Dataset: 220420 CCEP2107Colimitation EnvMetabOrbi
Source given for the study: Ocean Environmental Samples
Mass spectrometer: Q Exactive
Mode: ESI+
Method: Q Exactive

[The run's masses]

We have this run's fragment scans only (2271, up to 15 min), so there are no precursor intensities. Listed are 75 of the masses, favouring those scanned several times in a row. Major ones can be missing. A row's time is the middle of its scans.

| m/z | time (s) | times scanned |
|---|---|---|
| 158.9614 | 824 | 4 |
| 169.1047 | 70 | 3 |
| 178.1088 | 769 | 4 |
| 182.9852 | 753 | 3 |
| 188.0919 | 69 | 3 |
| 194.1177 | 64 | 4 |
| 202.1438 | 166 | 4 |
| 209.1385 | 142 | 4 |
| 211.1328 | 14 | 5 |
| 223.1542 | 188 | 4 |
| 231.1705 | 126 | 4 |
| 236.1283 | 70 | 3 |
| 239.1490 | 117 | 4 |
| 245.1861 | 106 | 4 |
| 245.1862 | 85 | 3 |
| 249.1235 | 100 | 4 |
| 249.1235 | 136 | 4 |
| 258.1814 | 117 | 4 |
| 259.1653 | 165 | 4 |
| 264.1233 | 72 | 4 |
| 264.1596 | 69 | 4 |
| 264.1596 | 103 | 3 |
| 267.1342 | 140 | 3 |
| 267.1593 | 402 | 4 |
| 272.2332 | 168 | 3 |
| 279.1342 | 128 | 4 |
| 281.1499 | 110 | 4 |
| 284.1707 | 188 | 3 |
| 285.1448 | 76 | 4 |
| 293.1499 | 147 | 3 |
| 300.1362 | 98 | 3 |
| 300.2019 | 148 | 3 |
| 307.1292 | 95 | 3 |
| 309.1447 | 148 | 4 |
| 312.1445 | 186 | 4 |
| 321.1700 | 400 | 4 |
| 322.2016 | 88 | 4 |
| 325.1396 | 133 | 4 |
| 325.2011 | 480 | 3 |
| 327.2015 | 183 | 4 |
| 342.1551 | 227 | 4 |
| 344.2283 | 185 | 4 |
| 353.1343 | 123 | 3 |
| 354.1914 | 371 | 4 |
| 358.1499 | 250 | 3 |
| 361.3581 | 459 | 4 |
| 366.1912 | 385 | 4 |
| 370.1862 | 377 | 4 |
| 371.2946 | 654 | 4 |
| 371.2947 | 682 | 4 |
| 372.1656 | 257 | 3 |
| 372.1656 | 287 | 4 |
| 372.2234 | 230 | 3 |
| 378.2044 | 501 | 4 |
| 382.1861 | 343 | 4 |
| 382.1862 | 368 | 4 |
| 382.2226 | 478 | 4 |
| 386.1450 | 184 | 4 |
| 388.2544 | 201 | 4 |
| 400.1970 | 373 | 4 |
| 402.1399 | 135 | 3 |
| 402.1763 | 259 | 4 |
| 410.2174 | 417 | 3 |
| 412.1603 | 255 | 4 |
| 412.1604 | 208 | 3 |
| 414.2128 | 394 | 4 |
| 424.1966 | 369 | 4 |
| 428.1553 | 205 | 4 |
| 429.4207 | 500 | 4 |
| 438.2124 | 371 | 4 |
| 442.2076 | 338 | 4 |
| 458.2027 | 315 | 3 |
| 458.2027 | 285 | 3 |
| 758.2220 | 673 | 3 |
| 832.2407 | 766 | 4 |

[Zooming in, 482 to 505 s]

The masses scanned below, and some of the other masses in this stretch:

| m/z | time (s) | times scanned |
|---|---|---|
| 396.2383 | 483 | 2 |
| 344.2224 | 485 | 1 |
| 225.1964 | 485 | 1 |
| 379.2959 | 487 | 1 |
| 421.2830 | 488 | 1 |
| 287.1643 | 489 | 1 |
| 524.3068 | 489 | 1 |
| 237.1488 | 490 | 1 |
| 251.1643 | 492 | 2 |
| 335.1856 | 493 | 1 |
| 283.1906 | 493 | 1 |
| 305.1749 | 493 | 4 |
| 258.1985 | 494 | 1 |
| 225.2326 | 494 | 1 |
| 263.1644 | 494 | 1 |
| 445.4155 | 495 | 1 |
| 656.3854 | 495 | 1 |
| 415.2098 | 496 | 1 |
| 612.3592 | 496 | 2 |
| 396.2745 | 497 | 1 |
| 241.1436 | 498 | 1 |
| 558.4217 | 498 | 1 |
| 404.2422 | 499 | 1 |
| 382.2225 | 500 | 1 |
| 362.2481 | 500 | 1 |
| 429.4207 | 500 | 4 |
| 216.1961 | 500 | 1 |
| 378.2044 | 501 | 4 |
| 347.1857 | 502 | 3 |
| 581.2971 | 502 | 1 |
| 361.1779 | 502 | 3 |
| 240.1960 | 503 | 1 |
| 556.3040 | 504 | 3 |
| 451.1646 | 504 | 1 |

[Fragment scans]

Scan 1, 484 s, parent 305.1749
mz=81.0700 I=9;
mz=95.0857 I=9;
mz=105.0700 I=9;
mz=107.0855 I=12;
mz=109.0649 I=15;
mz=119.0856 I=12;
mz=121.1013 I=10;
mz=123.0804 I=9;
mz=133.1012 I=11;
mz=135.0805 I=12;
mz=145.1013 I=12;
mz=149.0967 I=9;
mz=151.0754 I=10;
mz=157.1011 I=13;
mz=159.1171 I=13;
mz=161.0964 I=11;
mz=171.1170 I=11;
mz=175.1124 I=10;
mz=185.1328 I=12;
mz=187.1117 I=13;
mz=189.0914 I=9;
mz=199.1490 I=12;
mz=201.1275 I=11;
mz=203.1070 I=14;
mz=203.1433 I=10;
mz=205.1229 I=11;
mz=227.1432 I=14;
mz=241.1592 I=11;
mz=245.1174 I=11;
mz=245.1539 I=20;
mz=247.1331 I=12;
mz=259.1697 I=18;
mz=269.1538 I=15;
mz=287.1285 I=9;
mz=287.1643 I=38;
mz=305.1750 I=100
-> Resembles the [M+H]+ spectrum of parthenolide (C=C1C(=O)OC2C1CCC(C)=CCCC1(C)OC21, m/z 249.1485); the precursor differs by +C3H4O. So [M+H]+ of C18H24O4. The scaffold is a hypothesis.
Annotated peaks:
305.1750 precursor
287.1643 C18H23O3+ (loss of H2O)
269.1538 C18H21O2+ (loss of 2 H2O)
259.1697 C17H23O2+ (loss of CH2O2)
247.1331 C15H19O3+ (loss of C3H6O)
245.1539 C16H21O2+ (loss of C2H4O2)
245.1174 C15H17O3+ (loss of C3H8O)
241.1592 C17H21O+ (loss of CH2O2 + H2O)
227.1432 C16H19O+ (loss of C2H6O3)
203.1433 C14H19O+
203.1070 C13H15O2+
201.1275 C14H17O+
189.0914 C12H13O2+
187.1117 C13H15O+
185.1328 C14H17+
175.1124 C12H15O+
171.1170 C13H15+
161.0964 C11H13O+
159.1171 C12H15+
157.1011 C12H13+
151.0754 C9H11O2+
149.0967 C10H13O+
145.1013 C11H13+
135.0805 C9H11O+
133.1012 C10H13+
123.0804 C8H11O+
121.1013 C9H13+
119.0856 C9H11+
109.0649 C7H9O+
107.0855 C8H11+
105.0700 C8H9+
95.0857 C7H11+
81.0700 C6H9+

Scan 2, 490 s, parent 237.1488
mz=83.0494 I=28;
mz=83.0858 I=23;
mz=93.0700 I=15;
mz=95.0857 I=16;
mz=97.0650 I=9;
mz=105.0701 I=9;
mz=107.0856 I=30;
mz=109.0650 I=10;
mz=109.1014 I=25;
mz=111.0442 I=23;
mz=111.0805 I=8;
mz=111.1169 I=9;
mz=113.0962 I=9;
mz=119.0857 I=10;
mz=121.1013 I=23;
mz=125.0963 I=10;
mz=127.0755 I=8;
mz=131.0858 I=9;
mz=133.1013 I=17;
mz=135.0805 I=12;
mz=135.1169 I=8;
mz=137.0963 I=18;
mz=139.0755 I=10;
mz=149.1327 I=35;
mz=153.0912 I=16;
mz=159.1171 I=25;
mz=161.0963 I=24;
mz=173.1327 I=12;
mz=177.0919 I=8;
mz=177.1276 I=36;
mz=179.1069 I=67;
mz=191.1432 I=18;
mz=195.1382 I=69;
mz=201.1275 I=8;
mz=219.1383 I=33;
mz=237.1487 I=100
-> Ion C14H21O3+, likely [M+H]+ of C14H20O3; structure open.
Annotated peaks:
237.1487 precursor
219.1383 C14H19O2+ (loss of H2O)
201.1275 C14H17O+ (loss of 2 H2O)
195.1382 C12H19O2+ (loss of C2H2O)
191.1432 C13H19O+ (loss of CH2O2)
179.1069 C11H15O2+ (loss of C3H6O)
177.1276 C12H17O+ (loss of C2H4O2)
177.0919 C11H13O2+ (loss of C3H8O)
173.1327 C13H17+ (loss of CH2O2 + H2O)
161.0963 C11H13O+ (loss of C3H8O2)
159.1171 C12H15+ (loss of C2H6O3)
153.0912 C9H13O2+ (loss of C5H8O)
149.1327 C11H17+ (loss of C3H4O3)
139.0755 C8H11O2+ (loss of C6H10O)
137.0963 C9H13O+
135.1169 C10H15+
135.0805 C9H11O+
133.1013 C10H13+
131.0858 C10H11+
127.0755 C7H11O2+
125.0963 C8H13O+
121.1013 C9H13+
119.0857 C9H11+
113.0962 C7H13O+
111.1169 C8H15+
111.0805 C7H11O+
111.0442 C6H7O2+
109.1014 C8H13+
109.0650 C7H9O+
107.0856 C8H11+
105.0701 C8H9+
97.0650 C6H9O+
95.0857 C7H11+
93.0700 C7H9+
83.0858 C6H11+
83.0494 C5H7O+

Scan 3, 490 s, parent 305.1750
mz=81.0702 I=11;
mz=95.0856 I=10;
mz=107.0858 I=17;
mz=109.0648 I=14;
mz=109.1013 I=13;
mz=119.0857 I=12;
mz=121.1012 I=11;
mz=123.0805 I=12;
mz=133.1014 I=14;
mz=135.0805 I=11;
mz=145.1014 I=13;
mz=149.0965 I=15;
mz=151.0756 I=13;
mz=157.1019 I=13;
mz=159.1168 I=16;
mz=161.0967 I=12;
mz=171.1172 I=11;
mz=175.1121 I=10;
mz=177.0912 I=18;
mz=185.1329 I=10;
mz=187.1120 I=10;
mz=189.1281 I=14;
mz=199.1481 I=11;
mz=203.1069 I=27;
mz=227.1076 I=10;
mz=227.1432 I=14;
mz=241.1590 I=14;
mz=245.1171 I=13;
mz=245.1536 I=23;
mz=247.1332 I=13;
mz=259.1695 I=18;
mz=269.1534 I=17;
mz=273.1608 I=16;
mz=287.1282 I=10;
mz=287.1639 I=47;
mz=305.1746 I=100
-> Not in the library, but it fragments like parthenolide (C=C1C(=O)OC2C1CCC(C)=CCCC1(C)OC21) offset by +56.0262 = +C3H4O. Ion C18H25O4+, neutral C18H24O4. The link is tentative.
Annotated peaks:
305.1746 precursor
287.1639 C18H23O3+ (loss of H2O)
269.1534 C18H21O2+ (loss of 2 H2O)
259.1695 C17H23O2+ (loss of CH2O2)
247.1332 C15H19O3+ (loss of C3H6O)
245.1536 C16H21O2+ (loss of C2H4O2)
245.1171 C15H17O3+ (loss of C3H8O)
241.1590 C17H21O+ (loss of CH2O2 + H2O)
227.1432 C16H19O+ (loss of C2H6O3)
227.1076 C15H15O2+
203.1069 C13H15O2+
189.1281 C13H17O+
187.1120 C13H15O+
185.1329 C14H17+
177.0912 C11H13O2+
175.1121 C12H15O+
171.1172 C13H15+
161.0967 C11H13O+
159.1168 C12H15+
157.1019 C12H13+
151.0756 C9H11O2+
149.0965 C10H13O+
145.1014 C11H13+
135.0805 C9H11O+
133.1014 C10H13+
123.0805 C8H11O+
121.1012 C9H13+
119.0857 C9H11+
109.1013 C8H13+
109.0648 C7H9O+
107.0858 C8H11+
95.0856 C7H11+
81.0702 C6H9+

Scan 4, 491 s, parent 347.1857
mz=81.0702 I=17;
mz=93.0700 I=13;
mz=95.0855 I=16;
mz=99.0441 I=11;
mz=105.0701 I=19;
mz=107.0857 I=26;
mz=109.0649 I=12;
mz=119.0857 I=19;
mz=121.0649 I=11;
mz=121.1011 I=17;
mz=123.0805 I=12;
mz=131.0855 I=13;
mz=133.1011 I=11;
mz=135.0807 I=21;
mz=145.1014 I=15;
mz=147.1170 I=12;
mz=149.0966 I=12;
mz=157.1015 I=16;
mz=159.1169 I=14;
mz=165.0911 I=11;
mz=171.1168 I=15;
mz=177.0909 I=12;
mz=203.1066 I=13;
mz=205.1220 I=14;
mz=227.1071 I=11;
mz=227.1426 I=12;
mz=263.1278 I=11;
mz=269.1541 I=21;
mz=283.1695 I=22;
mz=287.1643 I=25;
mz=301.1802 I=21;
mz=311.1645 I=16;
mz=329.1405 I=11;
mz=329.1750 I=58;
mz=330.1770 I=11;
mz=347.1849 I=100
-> Composition C20H27O5+; not identified further.
Annotated peaks:
347.1849 precursor
329.1750 C20H25O4+ (loss of H2O)
311.1645 C20H23O3+ (loss of 2 H2O)
301.1802 C19H25O3+ (loss of CH2O2)
287.1643 C18H23O3+ (loss of C2H4O2)
283.1695 C19H23O2+ (loss of CH2O2 + H2O)
269.1541 C18H21O2+ (loss of C2H6O3)
263.1278 C15H19O4+ (loss of C5H8O)
227.1426 C16H19O+
227.1071 C15H15O2+
205.1220 C13H17O2+
203.1066 C13H15O2+
177.0909 C11H13O2+
171.1168 C13H15+
165.0911 C10H13O2+
159.1169 C12H15+
157.1015 C12H13+
149.0966 C10H13O+
147.1170 C11H15+
145.1014 C11H13+
135.0807 C9H11O+
133.1011 C10H13+
131.0855 C10H11+
123.0805 C8H11O+
121.1011 C9H13+
121.0649 C8H9O+
119.0857 C9H11+
109.0649 C7H9O+
107.0857 C8H11+
105.0701 C8H9+
99.0441 C5H7O2+
95.0855 C7H11+
93.0700 C7H9+
81.0702 C6H9+

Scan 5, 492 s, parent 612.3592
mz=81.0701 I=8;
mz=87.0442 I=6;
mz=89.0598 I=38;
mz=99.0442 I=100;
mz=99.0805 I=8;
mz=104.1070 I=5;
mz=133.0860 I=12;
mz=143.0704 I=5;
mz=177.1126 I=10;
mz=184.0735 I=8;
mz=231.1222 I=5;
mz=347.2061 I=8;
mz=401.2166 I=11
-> Ion C28H54NO13+, likely [M+NH4]+ of C28H50O13; structure open.
Annotated peaks:
347.2061 C17H31O7+
231.1222 C11H19O5+
177.1126 C8H17O4+
143.0704 C7H11O3+
133.0860 C6H13O3+
99.0805 C6H11O+
99.0442 C5H7O2+
89.0598 C4H9O2+
87.0442 C4H7O2+
81.0701 C6H9+

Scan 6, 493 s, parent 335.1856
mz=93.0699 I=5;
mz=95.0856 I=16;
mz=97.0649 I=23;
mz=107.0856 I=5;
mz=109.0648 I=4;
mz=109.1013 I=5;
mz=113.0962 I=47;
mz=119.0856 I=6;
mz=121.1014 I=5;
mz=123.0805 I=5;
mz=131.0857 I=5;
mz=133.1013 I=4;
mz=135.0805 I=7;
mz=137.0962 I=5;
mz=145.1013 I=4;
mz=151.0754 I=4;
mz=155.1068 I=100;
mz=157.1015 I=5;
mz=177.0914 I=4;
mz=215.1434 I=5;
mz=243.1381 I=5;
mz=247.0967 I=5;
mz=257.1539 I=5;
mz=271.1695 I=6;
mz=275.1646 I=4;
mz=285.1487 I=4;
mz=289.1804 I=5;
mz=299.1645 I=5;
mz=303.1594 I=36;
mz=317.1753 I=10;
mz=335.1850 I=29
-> Composition C19H27O5+; not identified further.
Annotated peaks:
335.1850 precursor
317.1753 C19H25O4+ (loss of H2O)
303.1594 C18H23O4+ (loss of CH4O)
299.1645 C19H23O3+ (loss of 2 H2O)
289.1804 C18H25O3+ (loss of CH2O2)
285.1487 C18H21O3+
275.1646 C17H23O3+ (loss of C2H4O2)
271.1695 C18H23O2+ (loss of CH2O2 + H2O)
257.1539 C17H21O2+ (loss of C2H6O3)
247.0967 C14H15O4+ (loss of C5H12O)
243.1381 C16H19O2+ (loss of C3H8O3)
215.1434 C15H19O+
177.0914 C11H13O2+
157.1015 C12H13+
155.1068 C9H15O2+
151.0754 C9H11O2+
145.1013 C11H13+
137.0962 C9H13O+
135.0805 C9H11O+
133.1013 C10H13+
131.0857 C10H11+
123.0805 C8H11O+
121.1014 C9H13+
119.0856 C9H11+
113.0962 C7H13O+
109.1013 C8H13+
109.0648 C7H9O+
107.0856 C8H11+
97.0649 C6H9O+
95.0856 C7H11+
93.0699 C7H9+

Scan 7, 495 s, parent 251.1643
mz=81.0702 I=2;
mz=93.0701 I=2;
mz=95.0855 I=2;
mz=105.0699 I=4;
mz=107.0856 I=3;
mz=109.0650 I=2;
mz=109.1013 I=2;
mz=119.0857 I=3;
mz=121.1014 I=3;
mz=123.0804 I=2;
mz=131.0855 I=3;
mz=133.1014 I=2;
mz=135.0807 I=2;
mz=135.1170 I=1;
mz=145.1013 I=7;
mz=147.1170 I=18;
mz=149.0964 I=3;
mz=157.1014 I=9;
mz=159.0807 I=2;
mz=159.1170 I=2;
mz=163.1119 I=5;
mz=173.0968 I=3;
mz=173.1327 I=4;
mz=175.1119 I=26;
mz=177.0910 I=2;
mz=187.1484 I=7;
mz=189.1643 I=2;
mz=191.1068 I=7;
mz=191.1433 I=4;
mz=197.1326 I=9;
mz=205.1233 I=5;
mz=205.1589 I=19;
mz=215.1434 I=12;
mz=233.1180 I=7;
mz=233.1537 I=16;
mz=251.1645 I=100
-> Ion C15H23O3+, likely [M+H]+ of C15H22O3; structure open.
Annotated peaks:
251.1645 precursor
233.1537 C15H21O2+ (loss of H2O)
215.1434 C15H19O+ (loss of 2 H2O)
205.1589 C14H21O+ (loss of CH2O2)
205.1233 C13H17O2+ (loss of C2H6O)
197.1326 C15H17+ (loss of 3 H2O)
191.1433 C13H19O+ (loss of C2H4O2)
191.1068 C12H15O2+ (loss of C3H8O)
189.1643 C14H21+ (loss of CH2O3)
187.1484 C14H19+ (loss of CH2O2 + H2O)
177.0910 C11H13O2+ (loss of C4H10O)
175.1119 C12H15O+ (loss of C3H8O2)
173.1327 C13H17+ (loss of C2H6O3)
173.0968 C12H13O+
163.1119 C11H15O+ (loss of C4H8O2)
159.1170 C12H15+ (loss of C3H8O3)
157.1014 C12H13+
149.0964 C10H13O+
147.1170 C11H15+
145.1013 C11H13+
135.1170 C10H15+
135.0807 C9H11O+
133.1014 C10H13+
131.0855 C10H11+
123.0804 C8H11O+
121.1014 C9H13+
119.0857 C9H11+
109.1013 C8H13+
109.0650 C7H9O+
107.0856 C8H11+
105.0699 C8H9+
95.0855 C7H11+
93.0701 C7H9+
81.0702 C6H9+

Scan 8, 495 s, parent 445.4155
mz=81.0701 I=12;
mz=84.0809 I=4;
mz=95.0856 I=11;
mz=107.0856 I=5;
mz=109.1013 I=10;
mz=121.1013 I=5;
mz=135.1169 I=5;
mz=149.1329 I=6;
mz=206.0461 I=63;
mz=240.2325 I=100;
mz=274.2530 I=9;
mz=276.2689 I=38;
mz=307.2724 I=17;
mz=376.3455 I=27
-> Ion formula probably C29H53N2O+.
Annotated peaks:
376.3455 C24H44N2O+•
276.2689 C19H34N+
274.2530 C19H32N+
240.2325 C15H30NO+
149.1329 C11H17+
135.1169 C10H15+
121.1013 C9H13+
109.1013 C8H13+
107.0856 C8H11+
95.0856 C7H11+
84.0809 C5H10N+
81.0701 C6H9+

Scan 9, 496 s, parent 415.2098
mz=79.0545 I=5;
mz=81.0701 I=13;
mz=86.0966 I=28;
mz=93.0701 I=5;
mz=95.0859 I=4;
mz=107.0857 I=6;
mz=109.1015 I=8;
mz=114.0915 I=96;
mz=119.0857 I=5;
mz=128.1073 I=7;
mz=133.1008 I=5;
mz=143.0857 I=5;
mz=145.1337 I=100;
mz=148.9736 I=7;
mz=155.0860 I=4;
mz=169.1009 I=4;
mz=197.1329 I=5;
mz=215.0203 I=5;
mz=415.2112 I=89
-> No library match. No formula scored well. Low-mass fragments fit 145.1337 C7H17N2O+, 128.1073 C7H14NO+, 114.0915 C6H12NO+, 109.1015 C8H13+, 107.0857 C8H11+, 86.0966 C5H12N+, 81.0701 C6H9+, 79.0545 C6H7+.

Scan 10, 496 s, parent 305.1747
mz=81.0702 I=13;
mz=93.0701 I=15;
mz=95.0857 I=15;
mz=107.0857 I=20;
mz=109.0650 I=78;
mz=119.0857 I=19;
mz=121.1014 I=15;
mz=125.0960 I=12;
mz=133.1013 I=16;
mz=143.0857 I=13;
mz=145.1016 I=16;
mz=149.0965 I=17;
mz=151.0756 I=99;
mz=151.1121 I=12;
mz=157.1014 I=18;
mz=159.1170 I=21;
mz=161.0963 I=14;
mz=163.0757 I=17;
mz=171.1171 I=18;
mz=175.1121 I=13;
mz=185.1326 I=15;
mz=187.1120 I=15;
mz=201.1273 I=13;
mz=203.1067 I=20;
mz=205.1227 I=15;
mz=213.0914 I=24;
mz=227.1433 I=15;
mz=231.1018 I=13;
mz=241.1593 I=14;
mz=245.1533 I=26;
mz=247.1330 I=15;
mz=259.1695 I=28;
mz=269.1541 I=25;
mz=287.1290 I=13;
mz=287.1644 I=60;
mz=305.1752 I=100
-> Composition C18H25O4+; not identified further.
Annotated peaks:
305.1752 precursor
287.1644 C18H23O3+ (loss of H2O)
269.1541 C18H21O2+ (loss of 2 H2O)
259.1695 C17H23O2+ (loss of CH2O2)
247.1330 C15H19O3+ (loss of C3H6O)
245.1533 C16H21O2+ (loss of C2H4O2)
241.1593 C17H21O+ (loss of CH2O2 + H2O)
231.1018 C14H15O3+ (loss of C4H10O)
227.1433 C16H19O+ (loss of C2H6O3)
205.1227 C13H17O2+
203.1067 C13H15O2+
201.1273 C14H17O+
187.1120 C13H15O+
185.1326 C14H17+
175.1121 C12H15O+
171.1171 C13H15+
163.0757 C10H11O2+
161.0963 C11H13O+
159.1170 C12H15+
157.1014 C12H13+
151.1121 C10H15O+
151.0756 C9H11O2+
149.0965 C10H13O+
145.1016 C11H13+
143.0857 C11H11+
133.1013 C10H13+
125.0960 C8H13O+
121.1014 C9H13+
119.0857 C9H11+
109.0650 C7H9O+
107.0857 C8H11+
95.0857 C7H11+
93.0701 C7H9+
81.0702 C6H9+

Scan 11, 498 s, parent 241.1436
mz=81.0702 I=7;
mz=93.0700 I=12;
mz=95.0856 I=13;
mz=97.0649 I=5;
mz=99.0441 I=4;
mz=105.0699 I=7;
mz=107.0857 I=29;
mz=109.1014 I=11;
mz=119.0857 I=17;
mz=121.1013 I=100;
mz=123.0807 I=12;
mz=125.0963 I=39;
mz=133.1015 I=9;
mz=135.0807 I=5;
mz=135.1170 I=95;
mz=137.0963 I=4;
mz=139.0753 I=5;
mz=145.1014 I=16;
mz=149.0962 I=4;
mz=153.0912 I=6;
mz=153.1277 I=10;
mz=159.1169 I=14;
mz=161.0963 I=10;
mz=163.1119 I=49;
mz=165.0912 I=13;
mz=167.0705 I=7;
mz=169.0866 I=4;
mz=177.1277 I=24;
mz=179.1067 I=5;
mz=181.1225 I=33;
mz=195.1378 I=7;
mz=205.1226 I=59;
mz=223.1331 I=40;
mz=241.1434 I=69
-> Composition C13H21O4+; not identified further.
Annotated peaks:
241.1434 precursor
223.1331 C13H19O3+ (loss of H2O)
205.1226 C13H17O2+ (loss of 2 H2O)
195.1378 C12H19O2+ (loss of CH2O2)
181.1225 C11H17O2+ (loss of C2H4O2)
179.1067 C11H15O2+ (loss of C2H6O2)
177.1277 C12H17O+ (loss of CH2O2 + H2O)
169.0866 C9H13O3+ (loss of C4H8O)
167.0705 C9H11O3+ (loss of C4H10O)
165.0912 C10H13O2+ (loss of C3H8O2)
163.1119 C11H15O+ (loss of C2H6O3)
161.0963 C11H13O+
159.1169 C12H15+
153.1277 C10H17O+ (loss of C3H4O3)
153.0912 C9H13O2+ (loss of C4H8O2)
149.0962 C10H13O+ (loss of C3H8O3)
145.1014 C11H13+
139.0753 C8H11O2+
137.0963 C9H13O+
135.1170 C10H15+
135.0807 C9H11O+
133.1015 C10H13+
125.0963 C8H13O+
123.0807 C8H11O+
121.1013 C9H13+
119.0857 C9H11+
109.1014 C8H13+
107.0857 C8H11+
105.0699 C8H9+
99.0441 C5H7O2+
97.0649 C6H9O+
95.0856 C7H11+
93.0700 C7H9+
81.0702 C6H9+

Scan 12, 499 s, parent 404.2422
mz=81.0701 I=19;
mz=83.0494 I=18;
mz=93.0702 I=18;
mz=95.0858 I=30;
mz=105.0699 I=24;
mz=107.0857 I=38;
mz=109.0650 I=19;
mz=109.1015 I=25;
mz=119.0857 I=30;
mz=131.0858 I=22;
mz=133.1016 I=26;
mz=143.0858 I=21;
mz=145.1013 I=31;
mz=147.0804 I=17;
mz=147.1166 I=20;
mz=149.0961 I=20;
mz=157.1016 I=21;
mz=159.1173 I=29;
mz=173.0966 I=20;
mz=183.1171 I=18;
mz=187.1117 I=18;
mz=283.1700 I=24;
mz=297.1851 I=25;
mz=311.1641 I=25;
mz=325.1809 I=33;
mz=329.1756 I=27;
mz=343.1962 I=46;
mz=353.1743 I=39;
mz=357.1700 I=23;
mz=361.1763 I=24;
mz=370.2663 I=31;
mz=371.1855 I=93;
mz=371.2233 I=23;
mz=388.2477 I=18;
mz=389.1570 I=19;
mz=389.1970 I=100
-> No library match. No formula scored well. Low-mass fragments fit 159.1173 C12H15+, 157.1016 C12H13+, 149.0961 C10H13O+, 147.1166 C11H15+, 145.1013 C11H13+, 143.0858 C11H11+, 133.1016 C10H13+, 131.0858 C10H11+, 119.0857 C9H11+, 109.1015 C8H13+, 109.0650 C7H9O+, 107.0857 C8H11+, 105.0699 C8H9+, 95.0858 C7H11+, 93.0702 C7H9+, 83.0494 C5H7O+, 81.0701 C6H9+.

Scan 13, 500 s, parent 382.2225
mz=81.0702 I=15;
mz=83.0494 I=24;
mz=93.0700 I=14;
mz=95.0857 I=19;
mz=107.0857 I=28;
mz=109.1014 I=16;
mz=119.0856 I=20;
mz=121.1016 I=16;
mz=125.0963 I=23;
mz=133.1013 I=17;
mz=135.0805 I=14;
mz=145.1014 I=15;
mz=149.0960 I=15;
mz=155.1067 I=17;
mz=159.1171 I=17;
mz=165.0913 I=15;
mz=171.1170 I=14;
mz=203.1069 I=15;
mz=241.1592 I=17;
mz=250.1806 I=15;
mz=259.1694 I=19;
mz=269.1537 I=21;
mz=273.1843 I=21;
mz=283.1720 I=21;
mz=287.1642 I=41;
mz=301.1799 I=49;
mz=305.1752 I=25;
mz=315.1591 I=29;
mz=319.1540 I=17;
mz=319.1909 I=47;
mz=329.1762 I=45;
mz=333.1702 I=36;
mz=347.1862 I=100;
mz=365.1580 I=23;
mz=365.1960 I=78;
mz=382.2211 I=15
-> Ion C20H32NO6+, likely [M+NH4]+ of C20H28O6; structure open.
Annotated peaks:
382.2211 precursor
365.1960 C20H29O6+ (loss of NH3)
347.1862 C20H27O5+ (loss of H2O + NH3)
333.1702 C19H25O5+
319.1909 C19H27O4+ (loss of CH5NO2)
319.1540 C18H23O5+
315.1591 C19H23O4+
305.1752 C18H25O4+ (loss of C2H7NO2)
301.1799 C19H25O3+
287.1642 C18H23O3+
273.1843 C18H25O2+
269.1537 C18H21O2+
259.1694 C17H23O2+
250.1806 C15H24NO2+
241.1592 C17H21O+
203.1069 C13H15O2+
171.1170 C13H15+
165.0913 C10H13O2+
159.1171 C12H15+
155.1067 C9H15O2+
149.0960 C10H13O+
145.1014 C11H13+
135.0805 C9H11O+
133.1013 C10H13+
125.0963 C8H13O+
121.1016 C9H13+
119.0856 C9H11+
109.1014 C8H13+
107.0857 C8H11+
95.0857 C7H11+
93.0700 C7H9+
83.0494 C5H7O+
81.0702 C6H9+

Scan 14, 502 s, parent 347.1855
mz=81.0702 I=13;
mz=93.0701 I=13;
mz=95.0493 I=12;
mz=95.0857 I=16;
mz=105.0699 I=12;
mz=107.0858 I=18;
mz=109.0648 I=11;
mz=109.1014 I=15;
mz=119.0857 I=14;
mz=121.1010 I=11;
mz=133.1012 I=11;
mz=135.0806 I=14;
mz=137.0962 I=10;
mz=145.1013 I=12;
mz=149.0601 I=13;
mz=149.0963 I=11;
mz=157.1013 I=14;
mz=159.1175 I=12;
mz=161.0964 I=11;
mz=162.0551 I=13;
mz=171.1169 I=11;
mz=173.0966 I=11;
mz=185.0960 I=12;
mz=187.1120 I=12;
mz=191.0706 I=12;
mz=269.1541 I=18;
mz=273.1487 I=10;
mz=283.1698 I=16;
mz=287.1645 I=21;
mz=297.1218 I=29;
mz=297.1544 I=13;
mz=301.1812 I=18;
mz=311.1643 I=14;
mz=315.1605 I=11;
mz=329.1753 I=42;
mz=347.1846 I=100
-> Comes out with scan 13, and together they fit one molecule, C20H28O6, as [M+NH4]+ there and [M+H-H2O]+ here. That would make the ion C20H27O5+.
Annotated peaks:
347.1846 precursor
329.1753 C20H25O4+ (loss of H2O)
311.1643 C20H23O3+ (loss of 2 H2O)
301.1812 C19H25O3+ (loss of CH2O2)
287.1645 C18H23O3+ (loss of C2H4O2)
283.1698 C19H23O2+ (loss of CH2O2 + H2O)
273.1487 C17H21O3+ (loss of C3H6O2)
269.1541 C18H21O2+ (loss of C2H6O3)
191.0706 C11H11O3+
187.1120 C13H15O+
185.0960 C13H13O+
173.0966 C12H13O+
171.1169 C13H15+
161.0964 C11H13O+
159.1175 C12H15+
157.1013 C12H13+
149.0963 C10H13O+
149.0601 C9H9O2+
145.1013 C11H13+
137.0962 C9H13O+
135.0806 C9H11O+
133.1012 C10H13+
121.1010 C9H13+
119.0857 C9H11+
109.1014 C8H13+
109.0648 C7H9O+
107.0858 C8H11+
105.0699 C8H9+
95.0857 C7H11+
95.0493 C6H7O+
93.0701 C7H9+
81.0702 C6H9+

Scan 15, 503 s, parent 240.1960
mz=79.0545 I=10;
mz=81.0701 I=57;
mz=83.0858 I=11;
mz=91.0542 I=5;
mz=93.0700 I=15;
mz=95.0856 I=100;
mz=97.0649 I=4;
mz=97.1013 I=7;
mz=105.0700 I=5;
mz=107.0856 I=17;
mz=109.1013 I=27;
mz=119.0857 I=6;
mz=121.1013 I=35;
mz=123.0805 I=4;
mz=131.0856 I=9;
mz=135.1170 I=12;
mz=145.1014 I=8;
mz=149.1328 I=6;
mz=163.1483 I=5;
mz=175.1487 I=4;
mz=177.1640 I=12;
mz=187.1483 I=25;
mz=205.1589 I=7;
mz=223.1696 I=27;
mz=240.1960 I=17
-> Composition C14H26NO2+; not identified further.
Annotated peaks:
240.1960 precursor
223.1696 C14H23O2+ (loss of NH3)
205.1589 C14H21O+ (loss of H2O + NH3)
187.1483 C14H19+ (loss of 2 H2O + NH3)
177.1640 C13H21+ (loss of CH5NO2)
175.1487 C13H19+
163.1483 C12H19+ (loss of C2H7NO2)
149.1328 C11H17+ (loss of C3H9NO2)
145.1014 C11H13+
135.1170 C10H15+
131.0856 C10H11+
123.0805 C8H11O+
121.1013 C9H13+
119.0857 C9H11+
109.1013 C8H13+
107.0856 C8H11+
105.0700 C8H9+
97.1013 C7H13+
97.0649 C6H9O+
95.0856 C7H11+
93.0700 C7H9+
91.0542 C7H7+
83.0858 C6H11+
81.0701 C6H9+
79.0545 C6H7+

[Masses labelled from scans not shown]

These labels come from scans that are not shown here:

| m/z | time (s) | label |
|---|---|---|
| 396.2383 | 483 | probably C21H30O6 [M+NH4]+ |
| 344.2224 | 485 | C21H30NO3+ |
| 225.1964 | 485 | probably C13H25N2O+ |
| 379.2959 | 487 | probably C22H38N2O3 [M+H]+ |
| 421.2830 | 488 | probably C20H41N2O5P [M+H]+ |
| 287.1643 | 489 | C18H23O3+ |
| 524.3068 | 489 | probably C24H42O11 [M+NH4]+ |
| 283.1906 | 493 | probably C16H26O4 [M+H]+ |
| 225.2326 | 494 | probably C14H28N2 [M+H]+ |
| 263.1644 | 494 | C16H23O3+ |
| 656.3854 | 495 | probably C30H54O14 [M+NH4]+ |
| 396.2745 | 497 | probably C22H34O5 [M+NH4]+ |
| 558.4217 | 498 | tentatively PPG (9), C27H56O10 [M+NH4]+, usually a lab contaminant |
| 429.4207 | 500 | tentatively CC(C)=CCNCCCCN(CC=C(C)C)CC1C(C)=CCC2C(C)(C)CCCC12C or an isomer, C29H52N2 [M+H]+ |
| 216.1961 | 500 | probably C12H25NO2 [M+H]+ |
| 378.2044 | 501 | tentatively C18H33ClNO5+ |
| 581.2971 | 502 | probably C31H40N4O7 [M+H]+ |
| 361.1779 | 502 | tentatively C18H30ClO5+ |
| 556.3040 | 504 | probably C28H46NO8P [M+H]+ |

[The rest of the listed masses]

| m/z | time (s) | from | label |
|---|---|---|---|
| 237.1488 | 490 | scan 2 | probably C14H20O3 [M+H]+ |
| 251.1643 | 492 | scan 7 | probably C15H22O3 [M+H]+ |
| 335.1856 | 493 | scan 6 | C19H27O5+ |
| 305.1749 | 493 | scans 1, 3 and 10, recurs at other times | probably C18H24O4 [M+H]+ (perhaps background, or a peak's tail) |
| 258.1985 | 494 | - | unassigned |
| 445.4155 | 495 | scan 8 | tentatively C29H53N2O+ |
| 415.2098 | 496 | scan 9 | unassigned |
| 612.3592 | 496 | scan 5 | probably C28H50O13 [M+NH4]+ |
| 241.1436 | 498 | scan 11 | C13H21O4+ |
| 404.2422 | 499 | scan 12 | unassigned |
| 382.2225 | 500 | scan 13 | probably C20H28O6 [M+NH4]+ |
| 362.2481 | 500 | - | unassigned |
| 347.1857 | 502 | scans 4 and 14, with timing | probably [M+H-H2O]+ of the molecule that gives 382.2225 (C20H28O6) |
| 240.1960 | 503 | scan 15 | C14H26NO2+ |
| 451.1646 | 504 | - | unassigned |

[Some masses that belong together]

- At 500 s, 2 masses probably come from one molecule, C20H28O6: 382.2225 [M+NH4]+ and 347.1857 [M+H-H2O]+.